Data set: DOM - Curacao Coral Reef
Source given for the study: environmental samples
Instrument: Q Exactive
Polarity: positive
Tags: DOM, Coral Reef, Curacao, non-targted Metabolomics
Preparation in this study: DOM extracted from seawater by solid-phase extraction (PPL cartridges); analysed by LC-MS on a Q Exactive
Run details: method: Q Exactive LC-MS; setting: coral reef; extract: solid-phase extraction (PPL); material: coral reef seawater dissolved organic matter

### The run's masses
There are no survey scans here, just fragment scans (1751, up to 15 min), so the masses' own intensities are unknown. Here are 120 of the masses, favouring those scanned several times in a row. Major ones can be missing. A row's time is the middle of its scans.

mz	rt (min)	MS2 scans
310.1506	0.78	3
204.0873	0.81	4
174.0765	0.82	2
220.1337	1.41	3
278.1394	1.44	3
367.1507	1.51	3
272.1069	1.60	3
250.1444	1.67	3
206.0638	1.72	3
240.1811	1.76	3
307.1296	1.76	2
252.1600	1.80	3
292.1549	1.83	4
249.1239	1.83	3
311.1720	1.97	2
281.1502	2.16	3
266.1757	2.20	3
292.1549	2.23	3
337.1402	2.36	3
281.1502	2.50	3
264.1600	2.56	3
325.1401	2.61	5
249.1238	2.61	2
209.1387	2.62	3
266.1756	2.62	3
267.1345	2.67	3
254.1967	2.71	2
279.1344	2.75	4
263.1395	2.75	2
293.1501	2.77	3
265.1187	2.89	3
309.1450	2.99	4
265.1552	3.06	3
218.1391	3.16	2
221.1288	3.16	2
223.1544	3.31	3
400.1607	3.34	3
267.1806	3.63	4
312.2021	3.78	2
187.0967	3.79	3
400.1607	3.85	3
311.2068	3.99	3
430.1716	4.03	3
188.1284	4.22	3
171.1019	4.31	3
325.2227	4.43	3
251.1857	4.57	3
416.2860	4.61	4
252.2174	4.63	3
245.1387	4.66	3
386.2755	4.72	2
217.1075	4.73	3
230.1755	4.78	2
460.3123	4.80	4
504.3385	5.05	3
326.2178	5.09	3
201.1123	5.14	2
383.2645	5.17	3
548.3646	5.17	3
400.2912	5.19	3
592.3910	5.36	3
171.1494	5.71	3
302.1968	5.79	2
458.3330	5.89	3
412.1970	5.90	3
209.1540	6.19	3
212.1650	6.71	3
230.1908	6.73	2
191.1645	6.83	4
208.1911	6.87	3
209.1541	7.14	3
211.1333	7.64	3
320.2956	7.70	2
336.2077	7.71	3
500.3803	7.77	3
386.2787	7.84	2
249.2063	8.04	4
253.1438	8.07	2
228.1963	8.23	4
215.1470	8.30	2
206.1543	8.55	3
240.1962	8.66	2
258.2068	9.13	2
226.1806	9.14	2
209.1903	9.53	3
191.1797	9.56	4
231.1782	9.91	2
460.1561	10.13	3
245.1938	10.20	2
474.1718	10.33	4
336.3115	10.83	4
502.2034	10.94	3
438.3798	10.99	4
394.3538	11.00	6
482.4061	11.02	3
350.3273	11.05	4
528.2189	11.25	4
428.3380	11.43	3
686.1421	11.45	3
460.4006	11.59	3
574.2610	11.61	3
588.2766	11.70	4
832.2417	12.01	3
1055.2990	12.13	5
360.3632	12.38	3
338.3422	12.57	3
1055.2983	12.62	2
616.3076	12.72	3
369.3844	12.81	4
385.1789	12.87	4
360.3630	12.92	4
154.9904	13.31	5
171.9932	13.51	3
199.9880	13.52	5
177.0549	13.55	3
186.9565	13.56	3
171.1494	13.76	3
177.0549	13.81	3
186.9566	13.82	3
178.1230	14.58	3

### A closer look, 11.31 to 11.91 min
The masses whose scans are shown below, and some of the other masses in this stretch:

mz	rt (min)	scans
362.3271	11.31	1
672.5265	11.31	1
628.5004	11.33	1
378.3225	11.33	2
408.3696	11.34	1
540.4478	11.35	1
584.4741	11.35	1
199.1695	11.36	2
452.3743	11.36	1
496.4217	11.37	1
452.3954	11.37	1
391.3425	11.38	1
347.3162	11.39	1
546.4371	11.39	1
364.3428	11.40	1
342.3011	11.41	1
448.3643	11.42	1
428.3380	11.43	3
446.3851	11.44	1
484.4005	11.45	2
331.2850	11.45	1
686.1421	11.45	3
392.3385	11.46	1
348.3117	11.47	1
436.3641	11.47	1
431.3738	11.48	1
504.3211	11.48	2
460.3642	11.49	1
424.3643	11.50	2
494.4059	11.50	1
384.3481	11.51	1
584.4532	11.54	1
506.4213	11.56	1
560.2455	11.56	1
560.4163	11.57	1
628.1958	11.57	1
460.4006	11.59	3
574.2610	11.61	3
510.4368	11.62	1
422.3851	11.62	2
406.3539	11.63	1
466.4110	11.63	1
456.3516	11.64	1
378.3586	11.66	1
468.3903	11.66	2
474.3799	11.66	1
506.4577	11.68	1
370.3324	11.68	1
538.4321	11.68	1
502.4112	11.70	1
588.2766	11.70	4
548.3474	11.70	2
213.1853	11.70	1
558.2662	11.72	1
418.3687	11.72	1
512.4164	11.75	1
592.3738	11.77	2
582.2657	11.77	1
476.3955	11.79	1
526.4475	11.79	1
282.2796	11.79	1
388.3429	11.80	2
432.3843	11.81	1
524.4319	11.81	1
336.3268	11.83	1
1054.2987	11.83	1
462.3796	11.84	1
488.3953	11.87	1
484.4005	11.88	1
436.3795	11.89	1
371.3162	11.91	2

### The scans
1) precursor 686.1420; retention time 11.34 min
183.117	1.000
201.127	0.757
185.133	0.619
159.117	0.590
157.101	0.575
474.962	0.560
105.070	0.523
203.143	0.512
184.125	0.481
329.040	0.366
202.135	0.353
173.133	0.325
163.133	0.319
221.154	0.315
Small ions: 173.133 C13H17+, 163.133 C8H19O3+, 159.117 C12H15+, 157.101 C12H13+, 105.070 C8H9+. No confident formula. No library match.

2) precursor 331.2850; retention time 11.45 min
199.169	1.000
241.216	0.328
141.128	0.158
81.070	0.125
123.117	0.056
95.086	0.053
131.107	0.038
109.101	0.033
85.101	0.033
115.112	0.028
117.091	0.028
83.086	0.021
Likely formula C19H38O4 ([M+H]+, ion C19H39O4+). Likely class: Fatty Acyls.
Peaks:
81.070 C6H9+
95.086 C7H11+
123.117 C9H15+
141.128 C9H17O+
199.169 C12H23O2+
241.216 C15H29O2+ (loss of C4H10O2)

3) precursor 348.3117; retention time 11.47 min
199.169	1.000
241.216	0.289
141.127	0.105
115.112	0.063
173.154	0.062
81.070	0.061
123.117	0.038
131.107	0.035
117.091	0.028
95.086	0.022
Comes out with scan 2, and together they fit one molecule, C19H38O4, as [M+H]+ there and [M+NH4]+ here. So this ion is probably C19H42NO4+.

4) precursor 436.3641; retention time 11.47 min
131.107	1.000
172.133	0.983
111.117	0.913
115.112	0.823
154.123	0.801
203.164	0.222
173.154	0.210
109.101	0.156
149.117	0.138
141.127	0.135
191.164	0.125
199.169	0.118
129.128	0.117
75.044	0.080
Tentative composition C23H50NO6+. This scan alone may not settle the call.
Peaks:
75.044 C3H7O2+
109.101 C8H13+
111.117 C8H15+
115.112 C7H15O+
129.128 C8H17O+
131.107 C7H15O2+
141.127 C9H17O+
149.117 C7H17O3+
154.123 C9H16NO+
172.133 C9H18NO2+
173.154 C10H21O2+
191.164 C10H23O3+
199.169 C12H23O2+
203.164 C11H23O3+

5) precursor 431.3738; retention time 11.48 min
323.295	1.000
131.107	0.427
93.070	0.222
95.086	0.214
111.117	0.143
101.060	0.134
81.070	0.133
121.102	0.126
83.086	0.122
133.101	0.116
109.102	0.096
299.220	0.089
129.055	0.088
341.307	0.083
Ranked ion formulas (unconfirmed): C25H51O5+, score 0.63. Top candidate: [M+H]+ of C25H50O5. If C25H51O5+: peaks explained: 133.101 C10H13+, 131.107 C7H15O2+, 129.055 C6H9O3+, 121.102 C9H13+, 111.117 C8H15+, 109.102 C8H13+, 101.060 C5H9O2+, 95.086 C7H11+, 93.070 C7H9+, 83.086 C6H11+, 81.070 C6H9+. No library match.

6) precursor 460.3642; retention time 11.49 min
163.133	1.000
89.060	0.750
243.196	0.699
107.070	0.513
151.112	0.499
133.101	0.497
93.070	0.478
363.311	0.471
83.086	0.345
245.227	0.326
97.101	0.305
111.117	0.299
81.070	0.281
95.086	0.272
Likely formula C25H46O6 ([M+NH4]+, ion C25H50NO6+). This scan alone may not settle the call.
Peaks:
81.070 C6H9+
83.086 C6H11+
93.070 C7H9+
95.086 C7H11+
97.101 C7H13+
107.070 C4H11O3+
111.117 C8H15+
133.101 C10H13+
151.112 C10H15O+
163.133 C8H19O3+
243.196 C14H27O3+
245.227 C18H29+
363.311 C20H43O5+ (loss of C5H7NO)

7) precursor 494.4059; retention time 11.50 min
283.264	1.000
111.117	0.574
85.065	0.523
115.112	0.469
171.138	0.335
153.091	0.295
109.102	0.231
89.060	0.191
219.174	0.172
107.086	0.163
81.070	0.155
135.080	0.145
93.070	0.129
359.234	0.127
Ranked ion formulas (unconfirmed): C26H56NO7+, score 0.56. If C26H56NO7+: peaks explained: 219.174 C15H23O+, 171.138 C10H19O2+, 153.091 C9H13O2+, 135.080 C9H11O+, 115.112 C7H15O+, 111.117 C8H15+, 109.102 C8H13+, 107.086 C8H11+, 93.070 C7H9+, 85.065 C5H9O+, 81.070 C6H9+. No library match.

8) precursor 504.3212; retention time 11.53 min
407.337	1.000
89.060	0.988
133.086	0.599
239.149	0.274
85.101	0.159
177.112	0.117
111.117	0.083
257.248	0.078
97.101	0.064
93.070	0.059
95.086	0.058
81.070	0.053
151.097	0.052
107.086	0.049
Likely C12-alkyl-5-ethoxy-sulfate, CCCCCCCCCCCCOCCOCCOCCOCCOCCOS(=O)(=O)O or a close isomer (C22H46O9S, [M+NH4]+). Likely class: Organic sulfuric acids and derivatives.
Peaks:
81.070 C6H9+
85.101 C6H13+
89.060 C4H9O2+
93.070 C7H9+
95.086 C7H11+
97.101 C7H13+
107.086 C8H11+
111.117 C8H15+
133.086 C6H13O3+
151.097 C6H15O4+
177.112 C8H17O4+
239.149 C10H23O6+
257.248 C16H33O2+
407.337 C22H47O6+ (loss of H3NO3S)

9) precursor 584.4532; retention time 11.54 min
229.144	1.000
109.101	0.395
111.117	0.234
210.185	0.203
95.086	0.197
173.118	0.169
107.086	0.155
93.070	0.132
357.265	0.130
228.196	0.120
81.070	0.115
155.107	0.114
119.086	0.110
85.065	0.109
Tentative composition C33H62NO7+.
Peaks:
81.070 C6H9+
85.065 C5H9O+
93.070 C7H9+
95.086 C7H11+
107.086 C8H11+
109.101 C8H13+
111.117 C8H15+
119.086 C9H11+
155.107 C9H15O2+
173.118 C9H17O3+
210.185 C13H24NO+
228.196 C13H26NO2+
229.144 C12H21O4+

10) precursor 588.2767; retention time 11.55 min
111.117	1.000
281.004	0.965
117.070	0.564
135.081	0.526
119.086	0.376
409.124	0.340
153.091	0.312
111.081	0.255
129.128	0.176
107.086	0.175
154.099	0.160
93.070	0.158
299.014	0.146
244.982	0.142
Small ions: 153.091 C9H13O2+, 135.081 C9H11O+, 129.128 C8H17O+, 119.086 C9H11+, 117.070 C9H9+, 111.117 C8H15+, 111.081 C7H11O+, 107.086 C8H11+, 93.070 C7H9+. No confident formula. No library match.

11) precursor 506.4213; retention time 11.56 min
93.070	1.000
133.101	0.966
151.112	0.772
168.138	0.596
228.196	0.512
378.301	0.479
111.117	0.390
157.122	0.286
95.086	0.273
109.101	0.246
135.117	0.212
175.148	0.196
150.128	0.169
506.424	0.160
Ion formula C31H56NO4+; adduct and structure open.
Peaks:
93.070 C7H9+
95.086 C7H11+
109.101 C8H13+
111.117 C8H15+
133.101 C10H13+
135.117 C10H15+
150.128 C10H16N+
151.112 C10H15O+
157.122 C9H17O2+
168.138 C10H18NO+
175.148 C13H19+
228.196 C13H26NO2+
378.301 C23H40NO3+
506.424 C31H56NO4+ (precursor)

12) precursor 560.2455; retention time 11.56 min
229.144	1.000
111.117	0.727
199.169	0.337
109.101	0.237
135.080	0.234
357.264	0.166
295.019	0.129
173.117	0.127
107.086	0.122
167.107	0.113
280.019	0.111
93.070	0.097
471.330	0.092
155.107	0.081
Ranked ion formulas (unconfirmed): C24H38N3O12+, score 0.82. Top candidate: [M+H]+ of C24H37N3O12. If C24H38N3O12+: peaks explained: 295.019 C11H7N2O8+, 229.144 C12H21O4+, 199.169 C12H23O2+, 173.117 C9H17O3+, 167.107 C10H15O2+, 155.107 C9H15O2+, 135.080 C9H11O+, 111.117 C8H15+, 109.101 C8H13+, 107.086 C8H11+, 93.070 C7H9+. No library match.

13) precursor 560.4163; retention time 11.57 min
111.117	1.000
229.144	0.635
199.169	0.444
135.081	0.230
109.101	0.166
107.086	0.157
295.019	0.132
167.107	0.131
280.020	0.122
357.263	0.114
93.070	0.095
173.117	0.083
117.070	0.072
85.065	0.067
Likely formula C30H54O8 ([M+NH4]+, ion C30H58NO8+).
Peaks:
85.065 C5H9O+
93.070 C7H9+
107.086 C8H11+
109.101 C8H13+
111.117 C8H15+
117.070 C9H9+
135.081 C9H11O+
167.107 C10H15O2+
173.117 C9H17O3+
199.169 C12H23O2+
229.144 C12H21O4+
357.263 C20H37O5+

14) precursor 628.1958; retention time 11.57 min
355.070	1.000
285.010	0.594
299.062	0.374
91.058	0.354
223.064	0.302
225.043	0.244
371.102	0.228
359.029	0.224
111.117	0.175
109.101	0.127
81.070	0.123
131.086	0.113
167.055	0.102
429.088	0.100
Reads as siloxane background ion.

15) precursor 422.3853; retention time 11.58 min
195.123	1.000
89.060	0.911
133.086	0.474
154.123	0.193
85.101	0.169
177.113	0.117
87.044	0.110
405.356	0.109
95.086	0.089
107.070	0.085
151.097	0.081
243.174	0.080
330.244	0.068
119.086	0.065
Small ions: 154.123 C9H16NO+, 151.097 C6H15O4+, 133.086 C6H13O3+, 119.086 C9H11+, 107.070 C4H11O3+, 95.086 C7H11+, 89.060 C4H9O2+, 87.044 C4H7O2+, 85.101 C6H13+. Commonly read as 133.086 (polyethylene glycol unit), 89.060 (polyethylene glycol unit), though other structures fit. No confident formula. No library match.

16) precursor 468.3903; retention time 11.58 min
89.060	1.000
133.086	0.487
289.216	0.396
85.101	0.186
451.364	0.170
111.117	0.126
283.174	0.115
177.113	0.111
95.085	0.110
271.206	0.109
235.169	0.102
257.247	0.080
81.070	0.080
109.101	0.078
Tentative composition C24H54NO7+.
Ranked candidates for C24H50O7 [M+NH4]+:
0.19 Hexaethylene glycol monododecyl ether, CCCCCCCCCCCCOCCOCCOCCOCCOCCOCCO
0.81 not listed
Peaks:
81.070 C6H9+
85.101 C6H13+
95.085 C7H11+
109.101 C8H13+
111.117 C8H15+
235.169 C15H23O2+
257.247 C16H33O2+
451.364 C24H51O7+ (loss of NH3)

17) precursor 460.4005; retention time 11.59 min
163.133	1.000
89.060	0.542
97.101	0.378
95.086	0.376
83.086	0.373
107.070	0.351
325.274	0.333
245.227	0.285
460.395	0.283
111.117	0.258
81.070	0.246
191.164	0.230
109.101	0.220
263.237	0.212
Tentative composition C26H54NO5+. This ion alone may not settle the call.
Peaks:
81.070 C6H9+
83.086 C6H11+
95.086 C7H11+
97.101 C7H13+
107.070 C4H11O3+
109.101 C8H13+
111.117 C8H15+
163.133 C8H19O3+
191.164 C10H23O3+
245.227 C18H29+
460.395 C26H54NO5+ (precursor)

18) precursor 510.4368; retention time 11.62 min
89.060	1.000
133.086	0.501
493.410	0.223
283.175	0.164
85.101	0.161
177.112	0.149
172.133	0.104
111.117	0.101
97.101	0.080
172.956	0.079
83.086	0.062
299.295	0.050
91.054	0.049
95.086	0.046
[M+NH4]+ of C27H56O7; a weak lead is CCCCCCCCCCCCCCCOCCOCCOCCOCCOCCOCCO or something close to it. Likely class: Organooxygen compounds.
Peaks:
83.086 C6H11+
85.101 C6H13+
91.054 C7H7+
95.086 C7H11+
97.101 C7H13+
111.117 C8H15+
172.133 C9H18NO2+
283.175 C12H27O7+
493.410 C27H57O7+ (loss of NH3)

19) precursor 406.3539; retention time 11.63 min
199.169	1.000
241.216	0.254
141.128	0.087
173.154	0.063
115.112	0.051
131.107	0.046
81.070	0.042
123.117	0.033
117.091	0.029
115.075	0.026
Likely formula C22H44O5 ([M+NH4]+, ion C22H48NO5+). This scan alone may not settle the call.
Ranked candidates for C22H44O5 [M+NH4]+:
0.06 CCCCCCCCCCCC(=O)OC(C)COC(C)COC(C)COC
0.06 2-[2-(2-methoxypropoxy)propoxy]propyl dodecanoate, CCCCCCCCCCCC(=O)OCC(C)OCC(C)OCC(C)OC
0.88 not listed
Peaks:
81.070 C6H9+
115.112 C7H15O+
131.107 C7H15O2+
141.128 C9H17O+
173.154 C10H21O2+
199.169 C12H23O2+

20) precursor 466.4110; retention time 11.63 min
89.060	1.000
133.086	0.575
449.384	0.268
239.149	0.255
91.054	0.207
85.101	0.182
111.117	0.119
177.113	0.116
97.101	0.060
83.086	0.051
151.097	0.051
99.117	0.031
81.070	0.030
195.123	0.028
[M+NH4]+ of C25H52O6; a weak lead is CCCCCCCCCCCCCCCOCCOCCOCCOCCOCCO or something close to it. Likely class: Organooxygen compounds.
Peaks:
83.086 C6H11+
85.101 C6H13+
91.054 C7H7+
97.101 C7H13+
111.117 C8H15+
151.097 C6H15O4+
239.149 C10H23O6+
449.384 C25H53O6+ (loss of NH3)

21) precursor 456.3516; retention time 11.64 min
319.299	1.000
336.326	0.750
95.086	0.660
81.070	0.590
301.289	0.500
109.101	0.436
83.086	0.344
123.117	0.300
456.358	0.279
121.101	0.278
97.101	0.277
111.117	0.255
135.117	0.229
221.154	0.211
Tentative composition C26H50NO3S+.
Peaks:
81.070 C6H9+
83.086 C6H11+
95.086 C7H11+
97.101 C7H13+
109.101 C8H13+
111.117 C8H15+
121.101 C9H13+
123.117 C9H15+
135.117 C10H15+
221.154 C14H21O2+
301.289 C22H37+
319.299 C22H39O+
336.326 C22H42NO+

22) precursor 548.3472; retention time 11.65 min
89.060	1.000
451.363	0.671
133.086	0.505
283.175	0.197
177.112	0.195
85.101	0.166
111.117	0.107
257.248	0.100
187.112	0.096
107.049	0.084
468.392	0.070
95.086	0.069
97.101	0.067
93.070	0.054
[M+NH4]+ of C24H50O10S; a weak lead is CCCCCCCCCCCCOCCOCCOCCOCCOCCOCCOS(=O)(=O)O or something close to it. Likely class: Organic sulfuric acids and derivatives.
Peaks:
85.101 C6H13+
89.060 C4H9O2+
93.070 C7H9+
95.086 C7H11+
97.101 C7H13+
107.049 C7H7O+
111.117 C8H15+
133.086 C6H13O3+
177.112 C8H17O4+
187.112 C13H15O+
257.248 C16H33O2+
283.175 C12H27O7+
451.363 C24H51O7+ (loss of H3NO3S)

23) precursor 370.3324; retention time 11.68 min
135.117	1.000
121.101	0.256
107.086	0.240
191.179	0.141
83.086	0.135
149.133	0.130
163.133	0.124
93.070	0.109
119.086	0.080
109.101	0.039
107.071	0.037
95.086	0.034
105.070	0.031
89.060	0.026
Tentative composition C22H44NO3+.
Peaks:
83.086 C6H11+
93.070 C7H9+
107.086 C8H11+
119.086 C9H11+
121.101 C9H13+
135.117 C10H15+
149.133 C11H17+
163.133 C8H19O3+
191.179 C14H23+

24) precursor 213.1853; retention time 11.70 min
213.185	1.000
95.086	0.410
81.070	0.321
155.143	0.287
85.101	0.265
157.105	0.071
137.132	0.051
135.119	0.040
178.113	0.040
Ion formula C13H25O2+; adduct and structure open.
Peaks:
81.070 C6H9+
85.101 C6H13+
95.086 C7H11+
137.132 C10H17+ (loss of C3H8O2)
155.143 C10H19O+ (loss of C3H6O)
213.185 C13H25O2+ (precursor)

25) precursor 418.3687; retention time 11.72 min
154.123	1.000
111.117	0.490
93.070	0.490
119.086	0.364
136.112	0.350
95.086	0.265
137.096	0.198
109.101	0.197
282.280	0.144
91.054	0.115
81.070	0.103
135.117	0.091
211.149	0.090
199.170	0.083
Tentative composition C27H48NO2+.
Peaks:
81.070 C6H9+
91.054 C7H7+
93.070 C7H9+
95.086 C7H11+
109.101 C8H13+
111.117 C8H15+
119.086 C9H11+
135.117 C10H15+
136.112 C9H14N+
137.096 C9H13O+
154.123 C9H16NO+
199.170 C12H23O2+
211.149 C16H19+
282.280 C18H36NO+

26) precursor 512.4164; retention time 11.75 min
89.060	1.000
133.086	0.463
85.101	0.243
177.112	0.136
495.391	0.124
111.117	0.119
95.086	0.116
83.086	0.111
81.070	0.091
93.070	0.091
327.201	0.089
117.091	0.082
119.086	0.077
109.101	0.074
Likely formula C26H54O8 ([M+NH4]+, ion C26H58NO8+). Likely class: Organooxygen compounds.
Peaks:
81.070 C6H9+
83.086 C6H11+
85.101 C6H13+
89.060 C4H9O2+
93.070 C7H9+
95.086 C7H11+
109.101 C8H13+
111.117 C8H15+
117.091 C6H13O2+
119.086 C9H11+
133.086 C6H13O3+
177.112 C8H17O4+
327.201 C14H31O8+

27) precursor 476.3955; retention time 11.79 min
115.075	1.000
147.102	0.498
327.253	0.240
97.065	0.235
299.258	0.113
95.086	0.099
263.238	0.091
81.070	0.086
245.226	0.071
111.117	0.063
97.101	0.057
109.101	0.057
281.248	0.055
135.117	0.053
Likely formula C26H50O6 ([M+NH4]+, ion C26H54NO6+). Likely class: Fatty Acyls.
Peaks:
81.070 C6H9+
95.086 C7H11+
97.065 C6H9O+
97.101 C7H13+
109.101 C8H13+
111.117 C8H15+
115.075 C6H11O2+
135.117 C10H15+
147.102 C7H15O3+
299.258 C18H35O3+

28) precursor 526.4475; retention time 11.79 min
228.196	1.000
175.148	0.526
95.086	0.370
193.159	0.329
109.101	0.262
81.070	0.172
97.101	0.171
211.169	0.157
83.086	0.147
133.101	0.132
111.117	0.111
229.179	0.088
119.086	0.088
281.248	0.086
Tentative composition C31H60NO5+. This ion alone may not settle the call.
Peaks:
81.070 C6H9+
83.086 C6H11+
95.086 C7H11+
97.101 C7H13+
109.101 C8H13+
111.117 C8H15+
119.086 C9H11+
133.101 C10H13+
175.148 C13H19+
193.159 C13H21O+
211.169 C13H23O2+
228.196 C13H26NO2+
229.179 C13H25O3+
281.248 C18H33O2+

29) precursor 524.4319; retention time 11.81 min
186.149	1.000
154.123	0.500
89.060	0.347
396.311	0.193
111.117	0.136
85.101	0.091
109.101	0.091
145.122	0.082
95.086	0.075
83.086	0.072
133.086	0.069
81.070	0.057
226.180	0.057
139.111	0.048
Tentative composition C31H58NO5+.
Peaks:
81.070 C6H9+
83.086 C6H11+
85.101 C6H13+
95.086 C7H11+
109.101 C8H13+
111.117 C8H15+
139.111 C9H15O+
145.122 C8H17O2+
154.123 C9H16NO+
186.149 C10H20NO2+
226.180 C13H24NO2+
396.311 C23H42NO4+

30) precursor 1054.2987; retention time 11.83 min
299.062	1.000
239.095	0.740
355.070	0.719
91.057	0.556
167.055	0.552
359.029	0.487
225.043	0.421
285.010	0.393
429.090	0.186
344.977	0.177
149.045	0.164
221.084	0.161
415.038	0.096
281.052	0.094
Reads as siloxane background ion.

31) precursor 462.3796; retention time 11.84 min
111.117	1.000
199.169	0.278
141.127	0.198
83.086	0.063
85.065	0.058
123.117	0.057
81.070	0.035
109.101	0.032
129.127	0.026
Likely formula C25H48O6 ([M+NH4]+, ion C25H52NO6+).
Peaks:
83.086 C6H11+
85.065 C5H9O+
111.117 C8H15+
123.117 C9H15+
141.127 C9H17O+
199.169 C12H23O2+

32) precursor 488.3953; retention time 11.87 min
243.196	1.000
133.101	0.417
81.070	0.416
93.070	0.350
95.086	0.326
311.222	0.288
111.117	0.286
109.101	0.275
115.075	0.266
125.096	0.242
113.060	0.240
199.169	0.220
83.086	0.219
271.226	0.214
Likely formula C27H50O6 ([M+NH4]+, ion C27H54NO6+). This scan alone may not settle the call.
Peaks:
81.070 C6H9+
83.086 C6H11+
93.070 C7H9+
95.086 C7H11+
109.101 C8H13+
111.117 C8H15+
113.060 C6H9O2+
115.075 C6H11O2+
125.096 C8H13O+
133.101 C10H13+
199.169 C12H23O2+
243.196 C14H27O3+

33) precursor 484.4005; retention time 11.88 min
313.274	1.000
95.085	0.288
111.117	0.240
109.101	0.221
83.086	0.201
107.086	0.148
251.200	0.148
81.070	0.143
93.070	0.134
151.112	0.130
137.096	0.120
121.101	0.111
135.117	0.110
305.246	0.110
Ion formula C28H54NO5+; adduct and structure open. Likely class: Benzene and substituted derivatives. This scan alone may not settle the call.
Peaks:
81.070 C6H9+
83.086 C6H11+
93.070 C7H9+
95.085 C7H11+
107.086 C8H11+
109.101 C8H13+
111.117 C8H15+
121.101 C9H13+
135.117 C10H15+
137.096 C9H13O+
151.112 C10H15O+
251.200 C16H27O2+
313.274 C19H37O3+

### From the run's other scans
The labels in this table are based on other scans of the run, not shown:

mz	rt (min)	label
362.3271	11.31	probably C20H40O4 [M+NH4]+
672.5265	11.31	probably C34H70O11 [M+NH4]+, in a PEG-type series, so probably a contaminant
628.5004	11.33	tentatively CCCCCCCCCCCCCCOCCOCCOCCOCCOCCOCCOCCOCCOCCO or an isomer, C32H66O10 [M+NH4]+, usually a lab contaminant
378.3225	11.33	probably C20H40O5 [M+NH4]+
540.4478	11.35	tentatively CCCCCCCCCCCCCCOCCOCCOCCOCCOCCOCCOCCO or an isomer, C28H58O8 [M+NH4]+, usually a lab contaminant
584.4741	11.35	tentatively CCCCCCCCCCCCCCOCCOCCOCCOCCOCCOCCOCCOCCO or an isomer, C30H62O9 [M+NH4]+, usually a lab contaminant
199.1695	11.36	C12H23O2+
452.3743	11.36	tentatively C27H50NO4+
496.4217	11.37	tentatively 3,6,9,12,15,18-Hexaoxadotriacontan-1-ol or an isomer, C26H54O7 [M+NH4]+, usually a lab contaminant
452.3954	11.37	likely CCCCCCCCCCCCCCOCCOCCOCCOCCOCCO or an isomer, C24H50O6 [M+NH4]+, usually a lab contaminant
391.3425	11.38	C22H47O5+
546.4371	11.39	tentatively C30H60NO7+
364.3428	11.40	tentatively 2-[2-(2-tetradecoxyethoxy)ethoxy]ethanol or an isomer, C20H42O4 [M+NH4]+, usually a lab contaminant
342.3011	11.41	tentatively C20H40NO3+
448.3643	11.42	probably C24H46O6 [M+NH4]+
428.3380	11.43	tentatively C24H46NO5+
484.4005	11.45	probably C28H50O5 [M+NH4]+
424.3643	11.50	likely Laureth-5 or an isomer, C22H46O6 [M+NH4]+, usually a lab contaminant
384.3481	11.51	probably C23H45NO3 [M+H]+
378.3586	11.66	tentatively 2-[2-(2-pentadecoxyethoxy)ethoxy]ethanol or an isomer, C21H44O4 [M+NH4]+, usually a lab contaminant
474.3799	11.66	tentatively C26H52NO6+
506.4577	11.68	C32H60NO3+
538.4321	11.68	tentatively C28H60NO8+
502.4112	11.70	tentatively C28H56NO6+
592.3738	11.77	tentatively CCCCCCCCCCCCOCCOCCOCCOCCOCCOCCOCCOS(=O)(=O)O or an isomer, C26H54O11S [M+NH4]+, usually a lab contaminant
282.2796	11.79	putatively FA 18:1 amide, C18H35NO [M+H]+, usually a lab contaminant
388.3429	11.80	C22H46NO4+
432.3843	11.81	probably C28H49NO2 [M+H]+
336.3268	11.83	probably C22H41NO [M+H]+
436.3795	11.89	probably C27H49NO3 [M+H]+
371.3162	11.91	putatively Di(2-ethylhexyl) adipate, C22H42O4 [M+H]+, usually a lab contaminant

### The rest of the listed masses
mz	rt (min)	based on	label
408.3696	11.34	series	probably a PEG-type polymer or detergent, in a series with steps of C2H4O
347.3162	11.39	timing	probably [M+H]+ of the molecule that gives 364.3428 (tentatively 2-[2-(2-tetradecoxyethoxy)ethoxy]ethanol or an isomer), usually a lab contaminant
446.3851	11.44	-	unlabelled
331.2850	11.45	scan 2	probably C19H38O4 [M+H]+
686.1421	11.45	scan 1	unlabelled
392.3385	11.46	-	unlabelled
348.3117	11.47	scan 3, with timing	probably [M+NH4]+ of the molecule that gives 331.2850 (C19H38O4)
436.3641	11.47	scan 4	tentatively C23H50NO6+
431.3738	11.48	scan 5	unlabelled
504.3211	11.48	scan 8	likely C12-alkyl-5-ethoxy-sulfate or an isomer, C22H46O9S [M+NH4]+, usually a lab contaminant
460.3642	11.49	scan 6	probably C25H46O6 [M+NH4]+
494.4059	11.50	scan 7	unlabelled
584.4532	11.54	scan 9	tentatively C33H62NO7+
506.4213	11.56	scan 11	C31H56NO4+
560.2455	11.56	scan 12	unlabelled
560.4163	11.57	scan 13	probably C30H54O8 [M+NH4]+
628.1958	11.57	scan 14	probably a siloxane background ion
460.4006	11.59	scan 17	tentatively C26H54NO5+
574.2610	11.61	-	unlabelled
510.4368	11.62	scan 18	tentatively CCCCCCCCCCCCCCCOCCOCCOCCOCCOCCOCCO or an isomer, C27H56O7 [M+NH4]+, usually a lab contaminant
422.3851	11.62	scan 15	unlabelled
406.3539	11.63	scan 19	probably C22H44O5 [M+NH4]+
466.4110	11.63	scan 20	tentatively CCCCCCCCCCCCCCCOCCOCCOCCOCCOCCO or an isomer, C25H52O6 [M+NH4]+, usually a lab contaminant
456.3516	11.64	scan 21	tentatively C26H50NO3S+
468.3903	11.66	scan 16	tentatively C24H54NO7+
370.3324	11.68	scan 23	tentatively C22H44NO3+
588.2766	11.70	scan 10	unlabelled
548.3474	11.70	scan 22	tentatively CCCCCCCCCCCCOCCOCCOCCOCCOCCOCCOS(=O)(=O)O or an isomer, C24H50O10S [M+NH4]+, usually a lab contaminant
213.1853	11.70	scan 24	C13H25O2+
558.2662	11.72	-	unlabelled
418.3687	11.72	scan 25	tentatively C27H48NO2+
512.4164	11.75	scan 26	probably C26H54O8 [M+NH4]+
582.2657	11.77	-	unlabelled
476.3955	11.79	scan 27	probably C26H50O6 [M+NH4]+
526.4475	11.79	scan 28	tentatively C31H60NO5+
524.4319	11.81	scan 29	tentatively C31H58NO5+
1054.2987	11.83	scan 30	probably a siloxane background ion
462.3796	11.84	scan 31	probably C25H48O6 [M+NH4]+
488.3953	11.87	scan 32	probably C27H50O6 [M+NH4]+
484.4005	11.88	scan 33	probably C28H54NO5+

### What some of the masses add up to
- At 11.40 min, 2 masses probably come from one molecule, tentatively 2-[2-(2-tetradecoxyethoxy)ethoxy]ethanol or an isomer (C20H42O4), usually a lab contaminant: 364.3428 [M+NH4]+ and 347.3162 [M+H]+.
- At 11.45 min, 2 masses probably come from one molecule, C19H38O4: 331.2850 [M+H]+ and 348.3117 [M+NH4]+.